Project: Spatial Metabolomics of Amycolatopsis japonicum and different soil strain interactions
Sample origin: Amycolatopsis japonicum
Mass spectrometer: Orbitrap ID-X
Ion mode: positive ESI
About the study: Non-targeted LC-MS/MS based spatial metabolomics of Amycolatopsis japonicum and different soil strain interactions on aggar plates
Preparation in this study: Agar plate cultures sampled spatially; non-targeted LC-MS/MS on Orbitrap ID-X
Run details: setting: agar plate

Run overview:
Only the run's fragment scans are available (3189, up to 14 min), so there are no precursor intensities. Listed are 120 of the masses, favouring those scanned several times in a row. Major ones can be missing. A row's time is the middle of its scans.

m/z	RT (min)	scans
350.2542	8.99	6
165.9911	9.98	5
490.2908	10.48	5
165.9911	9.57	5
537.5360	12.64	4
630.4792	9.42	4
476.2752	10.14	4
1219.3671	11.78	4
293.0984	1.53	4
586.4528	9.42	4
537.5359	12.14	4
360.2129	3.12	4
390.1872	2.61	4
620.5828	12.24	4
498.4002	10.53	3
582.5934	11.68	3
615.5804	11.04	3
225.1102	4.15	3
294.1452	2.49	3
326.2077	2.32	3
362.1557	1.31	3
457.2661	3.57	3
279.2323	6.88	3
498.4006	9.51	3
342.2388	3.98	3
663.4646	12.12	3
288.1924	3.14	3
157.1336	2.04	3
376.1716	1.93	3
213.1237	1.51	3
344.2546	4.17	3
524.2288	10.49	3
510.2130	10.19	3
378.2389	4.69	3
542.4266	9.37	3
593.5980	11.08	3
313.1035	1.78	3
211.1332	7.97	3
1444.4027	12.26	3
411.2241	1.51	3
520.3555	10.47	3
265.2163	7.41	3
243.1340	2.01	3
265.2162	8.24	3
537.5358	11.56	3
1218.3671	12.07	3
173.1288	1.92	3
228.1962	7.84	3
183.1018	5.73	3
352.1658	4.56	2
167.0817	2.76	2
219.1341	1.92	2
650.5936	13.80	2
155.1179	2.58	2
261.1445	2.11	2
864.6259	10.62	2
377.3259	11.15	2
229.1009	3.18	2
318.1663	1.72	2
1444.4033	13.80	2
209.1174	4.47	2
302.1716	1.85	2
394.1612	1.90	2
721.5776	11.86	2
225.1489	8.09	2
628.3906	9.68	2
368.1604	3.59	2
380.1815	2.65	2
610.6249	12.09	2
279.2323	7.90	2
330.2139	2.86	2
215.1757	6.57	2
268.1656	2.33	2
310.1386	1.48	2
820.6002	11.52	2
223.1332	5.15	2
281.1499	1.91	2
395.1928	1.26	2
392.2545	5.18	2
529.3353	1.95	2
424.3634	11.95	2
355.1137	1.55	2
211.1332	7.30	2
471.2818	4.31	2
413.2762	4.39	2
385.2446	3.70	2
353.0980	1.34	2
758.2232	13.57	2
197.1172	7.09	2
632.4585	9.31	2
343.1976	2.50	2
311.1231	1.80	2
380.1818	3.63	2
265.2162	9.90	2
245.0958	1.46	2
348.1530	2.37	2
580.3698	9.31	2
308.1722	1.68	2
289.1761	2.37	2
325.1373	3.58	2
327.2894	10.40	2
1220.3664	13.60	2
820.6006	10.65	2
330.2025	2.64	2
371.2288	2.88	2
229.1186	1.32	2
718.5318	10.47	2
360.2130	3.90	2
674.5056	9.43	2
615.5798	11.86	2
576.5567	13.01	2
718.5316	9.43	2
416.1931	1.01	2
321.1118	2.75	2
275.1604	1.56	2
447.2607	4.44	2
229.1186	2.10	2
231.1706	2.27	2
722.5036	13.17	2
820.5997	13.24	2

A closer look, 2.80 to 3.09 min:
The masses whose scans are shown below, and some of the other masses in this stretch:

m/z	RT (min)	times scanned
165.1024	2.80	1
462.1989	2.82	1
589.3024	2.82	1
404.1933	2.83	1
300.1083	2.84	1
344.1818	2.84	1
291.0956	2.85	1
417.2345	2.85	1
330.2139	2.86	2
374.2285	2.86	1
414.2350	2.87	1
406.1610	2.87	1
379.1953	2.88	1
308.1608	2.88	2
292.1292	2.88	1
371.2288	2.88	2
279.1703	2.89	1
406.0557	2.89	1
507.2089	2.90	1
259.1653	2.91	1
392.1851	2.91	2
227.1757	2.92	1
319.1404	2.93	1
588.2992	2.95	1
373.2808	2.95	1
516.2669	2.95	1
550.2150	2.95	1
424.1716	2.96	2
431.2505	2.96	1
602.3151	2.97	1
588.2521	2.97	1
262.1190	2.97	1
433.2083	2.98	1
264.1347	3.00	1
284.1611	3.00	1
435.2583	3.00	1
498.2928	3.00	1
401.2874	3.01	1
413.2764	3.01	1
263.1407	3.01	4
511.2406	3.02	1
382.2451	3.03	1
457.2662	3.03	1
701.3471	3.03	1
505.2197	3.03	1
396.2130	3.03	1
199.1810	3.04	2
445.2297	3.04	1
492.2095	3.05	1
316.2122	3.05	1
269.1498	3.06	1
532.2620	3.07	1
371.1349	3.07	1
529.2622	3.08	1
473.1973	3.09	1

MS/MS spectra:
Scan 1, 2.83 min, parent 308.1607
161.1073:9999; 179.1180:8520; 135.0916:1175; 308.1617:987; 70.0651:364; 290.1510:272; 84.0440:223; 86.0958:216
Best ion formula, uncertain: C15H22N3O4+. Estimated probability 0.56.
Annotated peaks:
135.0916 C8H11N2+ loss of C7H11NO4
161.1073 C10H13N2+ loss of C5H9NO4
179.1180 C10H15N2O+ loss of C5H7NO3
308.1617 precursor

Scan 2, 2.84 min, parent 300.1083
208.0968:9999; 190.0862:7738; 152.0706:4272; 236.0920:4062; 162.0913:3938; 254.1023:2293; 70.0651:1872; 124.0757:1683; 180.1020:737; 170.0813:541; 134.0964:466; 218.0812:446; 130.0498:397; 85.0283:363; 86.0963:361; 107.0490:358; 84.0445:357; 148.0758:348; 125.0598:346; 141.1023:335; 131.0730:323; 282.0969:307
Ion C13H18NO7+, likely [M+H]+ of C13H17NO7; structure open. Estimated probability 0.93. Likely class: Carboxylic acids and derivatives.
Annotated peaks:
70.0651 C4H8N+
124.0757 C7H10NO+ loss of C6H8O6
134.0964 C9H12N+ loss of C4H6O7
152.0706 C8H10NO2+ loss of C5H8O5
162.0913 C10H12NO+ loss of C3H6O6
170.0813 C8H12NO3+ loss of C5H6O4
180.1020 C10H14NO2+ loss of C3H4O5
190.0862 C11H12NO2+ loss of C2H6O5
208.0968 C11H14NO3+ loss of C2H4O4
218.0812 C12H12NO3+
236.0920 C12H14NO4+ loss of CH2O2 + H2O
254.1023 C12H16NO5+ loss of CH2O2

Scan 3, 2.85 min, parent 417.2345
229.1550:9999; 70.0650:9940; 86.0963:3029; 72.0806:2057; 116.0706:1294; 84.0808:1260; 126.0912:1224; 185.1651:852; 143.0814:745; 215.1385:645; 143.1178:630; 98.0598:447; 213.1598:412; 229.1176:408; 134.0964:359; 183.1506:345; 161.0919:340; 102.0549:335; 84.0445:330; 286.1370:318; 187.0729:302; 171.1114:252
Ion C18H33N4O7+, likely [M+H]+ of C18H32N4O7; structure open. Estimated probability 0.97.
Annotated peaks:
70.0650 C4H8N+
72.0806 C4H10N+
84.0808 C5H10N+
86.0963 C5H12N+
98.0598 C5H8NO+
116.0706 C5H10NO2+
126.0912 C7H12NO+
143.0814 C6H11N2O2+
143.1178 C7H15N2O+
185.1651 C10H21N2O+
213.1598 C11H21N2O2+
215.1385 C10H19N2O3+
229.1176 C10H17N2O4+ loss of C8H16N2O3
229.1550 C11H21N2O3+ loss of C7H12N2O4

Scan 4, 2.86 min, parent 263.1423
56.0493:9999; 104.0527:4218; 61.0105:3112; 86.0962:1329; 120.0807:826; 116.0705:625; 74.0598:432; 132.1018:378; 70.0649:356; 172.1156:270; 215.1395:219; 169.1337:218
Ion C11H23N2O3S+, likely [M+H]+ of C11H22N2O3S; structure open. Estimated probability 0.99. Likely class: Carboxylic acids and derivatives.
Annotated peaks:
56.0493 C3H6N+
61.0105 C2H5S+
74.0598 C3H8NO+ loss of C8H15NO2S
86.0962 C5H12N+ loss of C6H11NO3S
104.0527 C4H10NS+ loss of C7H13NO3
116.0705 C5H10NO2+ loss of C6H13NOS
120.0807 C8H10N+

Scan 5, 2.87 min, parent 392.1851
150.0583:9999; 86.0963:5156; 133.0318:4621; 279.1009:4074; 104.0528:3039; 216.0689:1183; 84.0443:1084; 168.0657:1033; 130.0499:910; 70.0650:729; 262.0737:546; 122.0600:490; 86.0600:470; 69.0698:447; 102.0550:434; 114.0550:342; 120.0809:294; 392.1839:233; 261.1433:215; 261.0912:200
Ion C16H30N3O6S+, likely [M+H]+ of C16H29N3O6S; structure open. Estimated probability 1.00. Likely class: Carboxylic acids and derivatives.
Chance of each structure for C16H29N3O6S [M+H]+:
CCC(C)C(N)C(=O)NC(CCC(=O)NC(CCSC)C(=O)O)C(=O)O (in silico), p=0.08
CSCCC(NC(=O)CCC(NC(=O)C(N)CC(C)C)C(=O)O)C(=O)O (in silico), p=0.06
not listed, p=0.86
Annotated peaks:
69.0698 C5H9+
70.0650 C4H8N+
84.0443 C4H6NO+
86.0600 C4H8NO+
86.0963 C5H12N+
102.0550 C4H8NO2+
104.0528 C4H10NS+
122.0600 C7H8NO+
130.0499 C5H8NO3+
133.0318 C5H9O2S+
150.0583 C5H12NO2S+
168.0657 C8H10NO3+
216.0689 C9H14NO3S+ loss of C7H16N2O3
262.0737 C10H16NO5S+ loss of C6H14N2O
279.1009 C10H19N2O5S+ loss of C6H11NO
392.1839 precursor

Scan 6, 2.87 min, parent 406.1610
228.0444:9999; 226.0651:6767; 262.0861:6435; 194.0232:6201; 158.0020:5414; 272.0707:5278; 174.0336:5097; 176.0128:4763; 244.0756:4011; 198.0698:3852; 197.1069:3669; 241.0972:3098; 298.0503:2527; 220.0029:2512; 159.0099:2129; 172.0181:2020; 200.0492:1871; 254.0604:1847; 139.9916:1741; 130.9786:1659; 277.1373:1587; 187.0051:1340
Ion formula C19H24N3O7+; adduct and structure open. This ion alone may not settle the call. Estimated probability 0.96.
Annotated peaks:
197.1069 C13H13N2+
241.0972 C14H13N2O2+ loss of C5H11NO5
244.0756 C17H10NO+
262.0861 C17H12NO2+
272.0707 C18H10NO2+

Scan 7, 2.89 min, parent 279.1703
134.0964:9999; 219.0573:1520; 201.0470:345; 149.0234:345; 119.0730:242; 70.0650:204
Best ion formula, uncertain: C15H23N2O3+. Estimated probability 0.53.
Annotated peaks:
134.0964 C9H12N+ loss of C6H11NO3

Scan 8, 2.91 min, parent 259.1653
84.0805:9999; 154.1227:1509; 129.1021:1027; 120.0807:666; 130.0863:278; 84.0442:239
Ion C12H23N2O4+, likely [M+H]+ of C12H22N2O4; structure open. Estimated probability 0.98. Likely class: Carboxylic acids and derivatives.
Chance of each structure for C12H22N2O4 [M+H]+:
CCCC(=O)NCCCCC(NC(C)=O)C(=O)O (in silico), p=0.20
CCCC(=O)NC(CCCCNC(C)=O)C(=O)O (in silico), p=0.04
not listed, p=0.76
Annotated peaks:
84.0805 C5H10N+ loss of C7H13NO4
120.0807 C8H10N+
129.1021 C6H13N2O+ loss of C6H10O3
154.1227 C9H16NO+ loss of C3H7NO3

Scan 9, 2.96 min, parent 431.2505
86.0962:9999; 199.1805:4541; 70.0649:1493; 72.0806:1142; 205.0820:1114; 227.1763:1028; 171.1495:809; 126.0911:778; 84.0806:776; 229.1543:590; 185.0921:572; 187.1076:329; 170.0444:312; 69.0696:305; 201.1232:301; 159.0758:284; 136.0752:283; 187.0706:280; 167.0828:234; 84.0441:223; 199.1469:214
Ion C19H35N4O7+, likely [M+H]+ of C19H34N4O7; structure open. Estimated probability 0.98.
Annotated peaks:
70.0649 C4H8N+
72.0806 C4H10N+
84.0806 C5H10N+
86.0962 C5H12N+
126.0911 C7H12NO+
171.1495 C9H19N2O+
185.0921 C8H13N2O3+
199.1805 C11H23N2O+
205.0820 C7H13N2O5+
229.1543 C11H21N2O3+

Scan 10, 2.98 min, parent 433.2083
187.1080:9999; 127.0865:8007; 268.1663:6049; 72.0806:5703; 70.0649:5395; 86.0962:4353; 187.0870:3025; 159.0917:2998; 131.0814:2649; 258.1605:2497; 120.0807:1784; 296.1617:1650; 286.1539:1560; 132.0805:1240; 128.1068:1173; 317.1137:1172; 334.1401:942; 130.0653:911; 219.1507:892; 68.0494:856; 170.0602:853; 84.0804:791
Best ion formula, uncertain: C21H29N4O6+. Estimated probability 0.59.
Chance of each structure for C21H28N4O6 [M+H]+:
CC(C)C(N)C(=O)NC(Cc1c[nH]c2ccccc12)C(=O)NC(CCC(=O)O)C(=O)O, p=0.06
CC(C)C(NC(=O)C(N)Cc1c[nH]c2ccccc12)C(=O)NC(CCC(=O)O)C(=O)O, p=0.04
CCC(C)C(N)C(=O)NC(Cc1c[nH]c2ccccc12)C(=O)NC(CC(=O)O)C(=O)O, p=0.03
not listed, p=0.87
Annotated peaks:
68.0494 C4H6N+
70.0649 C4H8N+
72.0806 C4H10N+
84.0804 C5H10N+
86.0962 C5H12N+
120.0807 C8H10N+
127.0865 C6H11N2O+
128.1068 C7H14NO+
130.0653 C9H8N+
131.0814 C5H11N2O2+
132.0805 C9H10N+
159.0917 C10H11N2+
170.0602 C11H8NO+
187.0870 C11H11N2O+
187.1080 C8H15N2O3+
258.1605 C15H20N3O+ loss of C6H9NO5
268.1663 C13H22N3O3+ loss of C8H7NO3
286.1539 C16H20N3O2+ loss of C5H9NO4
296.1617 C16H24O5+•
317.1137 C16H17N2O5+ loss of C5H12N2O
334.1401 C16H20N3O5+ loss of C5H9NO

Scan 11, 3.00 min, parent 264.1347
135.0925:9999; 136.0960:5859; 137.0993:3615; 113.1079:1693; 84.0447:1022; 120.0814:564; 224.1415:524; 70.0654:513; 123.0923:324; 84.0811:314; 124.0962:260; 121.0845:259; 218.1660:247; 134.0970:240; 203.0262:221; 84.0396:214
Best ion formula, uncertain: C13H18N3O3+. A better scan would help confirm this. Estimated probability 0.70.
Annotated peaks:
70.0654 C4H8N+ loss of C9H10N2O3
84.0447 C4H6NO+ loss of C9H12N2O2
113.1079 C6H13N2+ loss of C7H5NO3
120.0814 C8H10N+ loss of C5H8N2O3
135.0925 C8H11N2+ loss of C5H7NO3
136.0960 C5H14NO3+ loss of C8H4N2

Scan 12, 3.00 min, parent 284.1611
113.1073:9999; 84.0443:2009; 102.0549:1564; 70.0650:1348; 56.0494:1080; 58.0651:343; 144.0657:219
Candidate ion formulas, none certain: C13H22N3O4+, score 0.78. Top candidate: [M+H]+ of C13H21N3O4. If C13H22N3O4+: fragments: 113.1073 C6H13N2+, 102.0549 C4H8NO2+, 84.0443 C4H6NO+, 70.0650 C4H8N+, 56.0494 C3H6N+. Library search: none.

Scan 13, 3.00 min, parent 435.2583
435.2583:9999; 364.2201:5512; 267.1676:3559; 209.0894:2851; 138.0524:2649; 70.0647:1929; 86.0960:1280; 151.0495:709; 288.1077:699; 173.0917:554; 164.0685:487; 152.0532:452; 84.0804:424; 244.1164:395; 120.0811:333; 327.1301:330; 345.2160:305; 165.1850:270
Best ion formula, uncertain: C20H36N4NaO5+. Estimated probability 0.51.
Annotated peaks:
70.0647 C4H8N+
84.0804 C5H10N+
86.0960 C5H12N+
120.0811 C8H10N+
138.0524 C5H9NNaO2+
151.0495 C7H7N2O2+
164.0685 C7H11NNaO2+
173.0917 C7H13N2O3+
209.0894 C8H14N2NaO3+
267.1676 C12H24N2NaO3+ loss of C8H12N2O2
345.2160 C20H29N2O3+
364.2201 C17H31N3NaO4+ loss of C3H5NO
435.2583 precursor

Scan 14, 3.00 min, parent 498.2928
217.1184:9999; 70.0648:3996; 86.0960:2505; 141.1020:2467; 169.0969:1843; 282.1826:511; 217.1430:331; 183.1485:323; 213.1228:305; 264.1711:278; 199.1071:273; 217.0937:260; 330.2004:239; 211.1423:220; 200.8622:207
Ion C23H40N5O7+, likely [M+H]+ of C23H39N5O7; structure open. Estimated probability 0.84. Likely class: Polypeptides.
Annotated peaks:
70.0648 C4H8N+
86.0960 C5H12N+
141.1020 C7H13N2O+
169.0969 C8H13N2O2+
217.1184 C9H17N2O4+

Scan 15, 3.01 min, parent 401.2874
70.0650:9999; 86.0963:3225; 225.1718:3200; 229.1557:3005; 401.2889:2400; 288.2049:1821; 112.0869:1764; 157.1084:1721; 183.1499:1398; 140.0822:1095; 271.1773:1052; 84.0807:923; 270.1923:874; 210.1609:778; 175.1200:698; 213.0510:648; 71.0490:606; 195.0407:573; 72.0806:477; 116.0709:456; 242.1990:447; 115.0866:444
Ion C18H37N6O4+, likely [M+H]+ of C18H36N6O4; structure open. Estimated probability 0.96. Likely class: Polypeptides.
Chance of each structure for C18H36N6O4 [M+H]+:
Arg-Ile-Ile, CCC(C)C(NC(=O)C(NC(=O)C(N)CCCN=C(N)N)C(C)CC)C(=O)O, p=0.08
Arg-Ile-Leu, CCC(C)C(NC(=O)C(N)CCCN=C(N)N)C(=O)NC(CC(C)C)C(=O)O, p=0.04
Arg-Leu-Ile, CCC(C)C(NC(=O)C(CC(C)C)NC(=O)C(N)CCCN=C(N)N)C(=O)O, p=0.04
not listed, p=0.84
Annotated peaks:
70.0650 C4H8N+
71.0490 C4H7O+
72.0806 C4H10N+
84.0807 C5H10N+
86.0963 C5H12N+
112.0869 C5H10N3+
115.0866 C5H11N2O+
116.0709 C5H10NO2+
140.0822 C6H10N3O+
157.1084 C6H13N4O+
183.1499 C10H19N2O+
270.1923 C12H24N5O2+ loss of C6H13NO2
401.2889 precursor

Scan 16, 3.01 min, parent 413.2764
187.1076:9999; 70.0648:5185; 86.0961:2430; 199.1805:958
Tentatively CCC(C)C(NC(=O)C(N)CC(C)C)C(=O)N1CCCC1C(=O)NC(C)C(=O)O or a related isomer (C20H36N4O5, [M+H]+). Estimated probability 0.52. Likely class: Polypeptides.
Chance of each structure for C20H36N4O5 [M+H]+:
CCC(C)C(NC(=O)C(N)CC(C)C)C(=O)N1CCCC1C(=O)NC(C)C(=O)O, p=0.18
CCC(C)C(N)C(=O)NC(C(=O)N1CCCC1C(=O)NC(C)C(=O)O)C(C)CC (in silico), p=0.06
not listed, p=0.76
Annotated peaks:
70.0648 C4H8N+
86.0961 C5H12N+
187.1076 C8H15N2O3+
199.1805 C11H23N2O+

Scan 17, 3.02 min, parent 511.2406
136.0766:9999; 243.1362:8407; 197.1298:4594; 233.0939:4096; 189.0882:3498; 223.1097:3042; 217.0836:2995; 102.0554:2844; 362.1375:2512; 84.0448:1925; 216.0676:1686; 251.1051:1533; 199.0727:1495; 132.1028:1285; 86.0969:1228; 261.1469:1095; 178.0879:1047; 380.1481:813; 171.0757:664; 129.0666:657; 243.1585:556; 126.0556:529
Ion C23H35N4O9+, likely [M+H]+ of C23H34N4O9; structure open. Estimated probability 1.00. Likely class: Polypeptides.
Annotated peaks:
84.0448 C4H6NO+
86.0969 C5H12N+
102.0554 C4H8NO2+
126.0556 C6H8NO2+
129.0666 C5H9N2O2+
132.1028 C6H14NO2+
171.0757 C7H11N2O3+
216.0676 C15H8N2+•
217.0836 C11H11N3O2+•
223.1097 C14H13N3+•
233.0939 C15H11N3+•
243.1362 C14H17N3O+•
243.1585 C13H23O4+
251.1051 C15H13N3O+•
261.1469 C14H19N3O2+•
362.1375 C22H20NO4+
380.1481 C22H22NO5+

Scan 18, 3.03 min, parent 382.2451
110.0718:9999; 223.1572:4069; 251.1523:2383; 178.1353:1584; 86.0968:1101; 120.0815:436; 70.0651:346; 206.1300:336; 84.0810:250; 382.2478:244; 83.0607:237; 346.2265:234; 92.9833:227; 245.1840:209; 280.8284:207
Ion C18H32N5O4+, likely [M+H]+ of C18H31N5O4; structure open. Estimated probability 0.99. Likely class: Polypeptides.
Chance of each structure for C18H31N5O4 [M+H]+:
CC(C)CC(NC(=O)C(CC(C)C)NC(=O)C(N)Cc1cnc[nH]1)C(=O)O, p=0.16
CCC(C)C(NC(=O)C(CC(C)C)NC(=O)C(N)Cc1cnc[nH]1)C(=O)O, p=0.08
CCC(C)C(NC(=O)C(NC(=O)C(N)Cc1cnc[nH]1)C(C)CC)C(=O)O, p=0.08
CCC(C)C(NC(=O)C(N)Cc1cnc[nH]1)C(=O)NC(CC(C)C)C(=O)O, p=0.06
not listed, p=0.62
Annotated peaks:
86.0968 C5H12N+
110.0718 C5H8N3+
120.0815 C8H10N+
178.1353 C12H18O+•
223.1572 C13H21NO2+•
251.1523 C14H21NO3+•
382.2478 precursor

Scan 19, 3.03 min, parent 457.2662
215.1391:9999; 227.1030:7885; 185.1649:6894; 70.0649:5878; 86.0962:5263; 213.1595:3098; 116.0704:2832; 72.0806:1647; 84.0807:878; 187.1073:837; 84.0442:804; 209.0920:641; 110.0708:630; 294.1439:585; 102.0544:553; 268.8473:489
Ion C21H37N4O7+, likely [M+H]+ of C21H36N4O7; structure open. A better scan would help confirm this. Estimated probability 0.93.
Chance of each structure for C21H36N4O7 [M+H]+:
CC(C)CC(NC(=O)C(N)C(C)C)C(=O)NC(CCC(=O)O)C(=O)N1CCCC1C(=O)O (in silico), p=0.08
CCC(C)C(NC(=O)C(N)C(C)C)C(=O)NC(CCC(=O)O)C(=O)N1CCCC1C(=O)O (in silico), p=0.04
not listed, p=0.88
Annotated peaks:
70.0649 C4H8N+
72.0806 C4H10N+
84.0442 C4H6NO+
84.0807 C5H10N+
86.0962 C5H12N+
102.0544 C4H8NO2+
110.0708 C5H8N3+
116.0704 C5H10NO2+
185.1649 C10H21N2O+
187.1073 C8H15N2O3+
209.0920 C10H13N2O3+
213.1595 C11H21N2O2+
215.1391 C10H19N2O3+
227.1030 C10H15N2O4+
294.1439 C14H20N3O4+ loss of C7H17NO3

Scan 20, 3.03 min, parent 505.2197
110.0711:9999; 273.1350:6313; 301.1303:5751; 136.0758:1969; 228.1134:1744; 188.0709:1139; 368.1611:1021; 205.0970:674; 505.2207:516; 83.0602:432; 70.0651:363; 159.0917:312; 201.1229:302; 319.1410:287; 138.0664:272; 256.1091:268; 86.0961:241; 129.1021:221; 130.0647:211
Tentatively NC(Cc1cnc[nH]1)C(=O)NC(Cc1ccc(O)cc1)C(=O)NC(Cc1c[nH]c2ccccc12)C(=O)O or a related isomer (C26H28N6O5, [M+H]+). Estimated probability 0.67. Likely class: Polypeptides.
Annotated peaks:
83.0602 C4H7N2+
110.0711 C5H8N3+
136.0758 C8H10NO+
188.0709 C11H10NO2+
205.0970 C11H13N2O2+
228.1134 C13H14N3O+
273.1350 C14H17N4O2+
368.1611 C20H22N3O4+ loss of C6H7N3O
505.2207 precursor

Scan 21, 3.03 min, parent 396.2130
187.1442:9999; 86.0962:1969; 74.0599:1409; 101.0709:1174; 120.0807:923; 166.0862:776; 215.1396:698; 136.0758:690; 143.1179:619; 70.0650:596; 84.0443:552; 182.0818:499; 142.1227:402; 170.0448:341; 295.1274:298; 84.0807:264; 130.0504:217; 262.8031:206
Ion C19H30N3O6+, likely [M+H]+ of C19H29N3O6; structure open. Estimated probability 0.98. Likely class: Polypeptides.
Chance of each structure for C19H29N3O6 [M+H]+:
Thr-Leu-Tyr, CC(C)CC(NC(=O)C(N)C(C)O)C(=O)NC(Cc1ccc(O)cc1)C(=O)O, p=0.27
Thr-Ile-Tyr, CCC(C)C(NC(=O)C(N)C(C)O)C(=O)NC(Cc1ccc(O)cc1)C(=O)O, p=0.11
not listed, p=0.62
Annotated peaks:
70.0650 C4H8N+
74.0599 C3H8NO+
84.0443 C4H6NO+
86.0962 C5H12N+
101.0709 C4H9N2O+
120.0807 C8H10N+
136.0758 C8H10NO+
142.1227 C8H16NO+
143.1179 C7H15N2O+
166.0862 C9H12NO2+
182.0818 C9H12NO3+
187.1442 C9H19N2O2+
215.1396 C10H19N2O3+ loss of C9H11NO3

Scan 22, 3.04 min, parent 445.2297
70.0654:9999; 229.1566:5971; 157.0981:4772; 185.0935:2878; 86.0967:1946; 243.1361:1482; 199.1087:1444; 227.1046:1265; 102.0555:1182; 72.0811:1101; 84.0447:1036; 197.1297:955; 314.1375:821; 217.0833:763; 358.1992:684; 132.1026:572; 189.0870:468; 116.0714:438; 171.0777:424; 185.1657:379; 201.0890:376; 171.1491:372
Ion C19H33N4O8+, likely [M+H]+ of C19H32N4O8; structure open. Estimated probability 0.96. Likely class: Polypeptides.
Annotated peaks:
70.0654 C4H8N+
72.0811 C4H10N+
84.0447 C4H6NO+
86.0967 C5H12N+
102.0555 C4H8NO2+
116.0714 C5H10NO2+
132.1026 C6H14NO2+
189.0870 C7H13N2O4+
227.1046 C13H13N3O+•
229.1566 C14H19N3+•
243.1361 C14H17N3O+•
314.1375 C18H20NO4+

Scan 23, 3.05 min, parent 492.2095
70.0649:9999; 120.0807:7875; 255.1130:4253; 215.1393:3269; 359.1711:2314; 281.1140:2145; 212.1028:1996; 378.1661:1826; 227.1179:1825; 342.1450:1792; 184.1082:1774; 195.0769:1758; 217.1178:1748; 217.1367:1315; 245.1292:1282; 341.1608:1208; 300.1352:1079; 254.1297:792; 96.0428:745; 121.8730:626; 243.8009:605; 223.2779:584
Ion C22H30N5O8+, likely [M+H]+ of C22H29N5O8; structure open. Estimated probability 0.81.
Chance of each structure for C22H29N5O8 [M+H]+:
NC(=O)CC(N)C(=O)N1CCCC1C(=O)NC(Cc1ccccc1)C(=O)NC(CC(=O)O)C(=O)O (in silico), p=0.11
NC(=O)CC(NC(=O)C1CCCN1C(=O)C(N)Cc1ccccc1)C(=O)NC(CC(=O)O)C(=O)O (in silico), p=0.04
not listed, p=0.85
Annotated peaks:
70.0649 C4H8N+
120.0807 C8H10N+
184.1082 C8H14N3O2+
195.0769 C9H11N2O3+
212.1028 C9H14N3O3+
215.1393 C10H19N2O3+
217.1178 C9H17N2O4+
227.1179 C14H15N2O+
245.1292 C14H17N2O2+
255.1130 C15H15N2O2+
300.1352 C18H20O4+•
341.1608 C18H21N4O3+ loss of C4H9NO5
342.1450 C18H20N3O4+ loss of C4H10N2O4
359.1711 C18H23N4O4+ loss of C4H7NO4
378.1661 C18H24N3O6+ loss of C4H6N2O2

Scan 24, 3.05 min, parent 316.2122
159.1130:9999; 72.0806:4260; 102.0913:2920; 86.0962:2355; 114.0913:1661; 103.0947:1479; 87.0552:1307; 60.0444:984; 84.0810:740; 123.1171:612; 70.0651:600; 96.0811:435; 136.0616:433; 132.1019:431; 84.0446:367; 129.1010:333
Ion formula C16H30NO5+; adduct and structure open. A better scan would help confirm this. Much of the strong signal is not assigned to this ion.

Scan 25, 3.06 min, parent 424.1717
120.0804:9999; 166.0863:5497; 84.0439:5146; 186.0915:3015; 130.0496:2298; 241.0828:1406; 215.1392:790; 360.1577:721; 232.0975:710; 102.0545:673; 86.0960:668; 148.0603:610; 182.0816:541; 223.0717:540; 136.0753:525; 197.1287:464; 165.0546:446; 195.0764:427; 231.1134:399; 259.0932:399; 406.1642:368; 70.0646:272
Ion C19H26N3O8+, likely [M+H]+ of C19H25N3O8; structure open. Estimated probability 1.00. Likely class: Carboxylic acids and derivatives.
Chance of each structure for C19H25N3O8 [M+H]+:
NC(CCC(=O)O)C(=O)NC(CCC(=O)NC(Cc1ccccc1)C(=O)O)C(=O)O, p=0.08
NC(CCC(=O)NC(Cc1ccccc1)C(=O)O)C(=O)NC(CCC(=O)O)C(=O)O (in silico), p=0.03
not listed, p=0.89
Annotated peaks:
84.0439 C4H6NO+
86.0960 C5H12N+
102.0545 C4H8NO2+
120.0804 C8H10N+
130.0496 C5H8NO3+
136.0753 C8H10NO+
148.0603 C5H10NO4+
165.0546 C9H9O3+
166.0863 C9H12NO2+
182.0816 C9H12NO3+
186.0915 C12H12NO+
195.0764 C9H11N2O3+
197.1287 C10H17N2O2+
215.1392 C10H19N2O3+
223.0717 C10H11N2O4+
232.0975 C13H14NO3+ loss of C6H12N2O5

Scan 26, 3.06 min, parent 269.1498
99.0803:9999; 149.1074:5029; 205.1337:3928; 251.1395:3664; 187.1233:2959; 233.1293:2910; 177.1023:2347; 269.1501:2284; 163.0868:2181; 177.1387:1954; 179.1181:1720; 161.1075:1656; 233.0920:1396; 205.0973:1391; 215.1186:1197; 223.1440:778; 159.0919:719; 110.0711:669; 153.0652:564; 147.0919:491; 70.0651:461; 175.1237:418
Ion C13H21N2O4+, likely [M+H]+ of C13H20N2O4; structure open. Estimated probability 0.89.
Annotated peaks:
70.0651 C4H8N+ loss of C9H13NO4
99.0803 C6H11O+ loss of C7H10N2O3
147.0919 C9H11N2+ loss of C4H10O4
149.1074 C9H13N2+ loss of C4H8O4
153.0652 C7H9N2O2+ loss of C6H12O2
159.0919 C10H11N2+
161.1075 C10H13N2+ loss of C3H8O4
163.0868 C9H11N2O+ loss of C4H10O3
175.1237 C11H15N2+ loss of C2H6O4
177.1023 C10H13N2O+ loss of C3H8O3
177.1387 C11H17N2+ loss of C2H4O4
179.1181 C10H15N2O+ loss of C3H6O3
187.1233 C12H15N2+
205.0973 C11H13N2O2+
205.1337 C12H17N2O+ loss of CH2O2 + H2O
215.1186 C13H15N2O+ loss of 3 H2O
223.1440 C12H19N2O2+ loss of CH2O2
251.1395 C13H19N2O3+ loss of H2O
269.1501 precursor

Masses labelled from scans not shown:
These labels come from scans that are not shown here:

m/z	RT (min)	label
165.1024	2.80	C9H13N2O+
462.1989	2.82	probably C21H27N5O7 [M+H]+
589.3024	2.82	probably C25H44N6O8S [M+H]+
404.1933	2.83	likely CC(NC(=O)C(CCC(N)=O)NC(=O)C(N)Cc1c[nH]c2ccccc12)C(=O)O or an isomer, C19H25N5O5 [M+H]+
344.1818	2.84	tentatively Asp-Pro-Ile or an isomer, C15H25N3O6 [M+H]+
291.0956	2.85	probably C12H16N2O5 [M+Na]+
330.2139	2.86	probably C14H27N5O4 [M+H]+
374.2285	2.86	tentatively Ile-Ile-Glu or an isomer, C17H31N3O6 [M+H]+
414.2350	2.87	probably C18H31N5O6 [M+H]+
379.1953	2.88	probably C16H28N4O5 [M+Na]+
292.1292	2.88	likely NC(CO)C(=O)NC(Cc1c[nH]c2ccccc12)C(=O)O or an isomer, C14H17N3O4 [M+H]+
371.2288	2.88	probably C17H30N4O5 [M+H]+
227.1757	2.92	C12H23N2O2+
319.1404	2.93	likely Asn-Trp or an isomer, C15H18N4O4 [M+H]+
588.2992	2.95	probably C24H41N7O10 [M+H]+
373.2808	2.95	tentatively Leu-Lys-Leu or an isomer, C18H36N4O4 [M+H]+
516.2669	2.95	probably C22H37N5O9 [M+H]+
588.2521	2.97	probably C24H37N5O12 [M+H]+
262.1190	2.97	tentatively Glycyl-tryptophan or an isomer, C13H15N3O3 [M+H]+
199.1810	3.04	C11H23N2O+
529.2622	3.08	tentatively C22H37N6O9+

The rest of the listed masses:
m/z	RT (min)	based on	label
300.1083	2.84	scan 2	probably C13H17NO7 [M+H]+
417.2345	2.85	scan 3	probably C18H32N4O7 [M+H]+
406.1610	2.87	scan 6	probably C19H24N3O7+
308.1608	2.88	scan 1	tentatively C15H22N3O4+
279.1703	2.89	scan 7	tentatively C15H23N2O3+
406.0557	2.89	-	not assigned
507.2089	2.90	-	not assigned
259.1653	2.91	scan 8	probably C12H22N2O4 [M+H]+
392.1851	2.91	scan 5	probably C16H29N3O6S [M+H]+
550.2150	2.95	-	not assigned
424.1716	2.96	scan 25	probably C19H25N3O8 [M+H]+
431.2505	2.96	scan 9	probably C19H34N4O7 [M+H]+
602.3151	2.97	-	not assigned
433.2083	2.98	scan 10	tentatively C21H29N4O6+
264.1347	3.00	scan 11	tentatively C13H18N3O3+
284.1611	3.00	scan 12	not assigned
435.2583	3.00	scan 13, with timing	probably [M+Na]+ of the molecule that gives 413.2764 (C20H36N4O5)
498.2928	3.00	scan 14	probably C23H39N5O7 [M+H]+
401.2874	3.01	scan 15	probably C18H36N6O4 [M+H]+
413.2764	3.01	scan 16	tentatively CCC(C)C(NC(=O)C(N)CC(C)C)C(=O)N1CCCC1C(=O)NC(C)C(=O)O or an isomer, C20H36N4O5 [M+H]+
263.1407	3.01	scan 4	probably C11H22N2O3S [M+H]+
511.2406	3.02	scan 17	probably C23H34N4O9 [M+H]+
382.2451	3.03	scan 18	probably C18H31N5O4 [M+H]+
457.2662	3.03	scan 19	probably C21H36N4O7 [M+H]+
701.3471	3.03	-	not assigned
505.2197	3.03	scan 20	tentatively NC(Cc1cnc[nH]1)C(=O)NC(Cc1ccc(O)cc1)C(=O)NC(Cc1c[nH]c2ccccc12)C(=O)O or an isomer, C26H28N6O5 [M+H]+
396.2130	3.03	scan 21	probably C19H29N3O6 [M+H]+
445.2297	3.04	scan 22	probably C19H32N4O8 [M+H]+
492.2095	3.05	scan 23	probably C22H29N5O8 [M+H]+
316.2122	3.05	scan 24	probably C16H30NO5+ (the spectrum may be mixed)
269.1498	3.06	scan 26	probably C13H20N2O4 [M+H]+
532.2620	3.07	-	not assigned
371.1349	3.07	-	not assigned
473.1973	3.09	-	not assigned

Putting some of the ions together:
- At 3.01 min, 2 masses probably come from one molecule, tentatively CCC(C)C(NC(=O)C(N)CC(C)C)C(=O)N1CCCC1C(=O)NC(C)C(=O)O or an isomer (C20H36N4O5): 413.2764 [M+H]+ and 435.2583 [M+Na]+.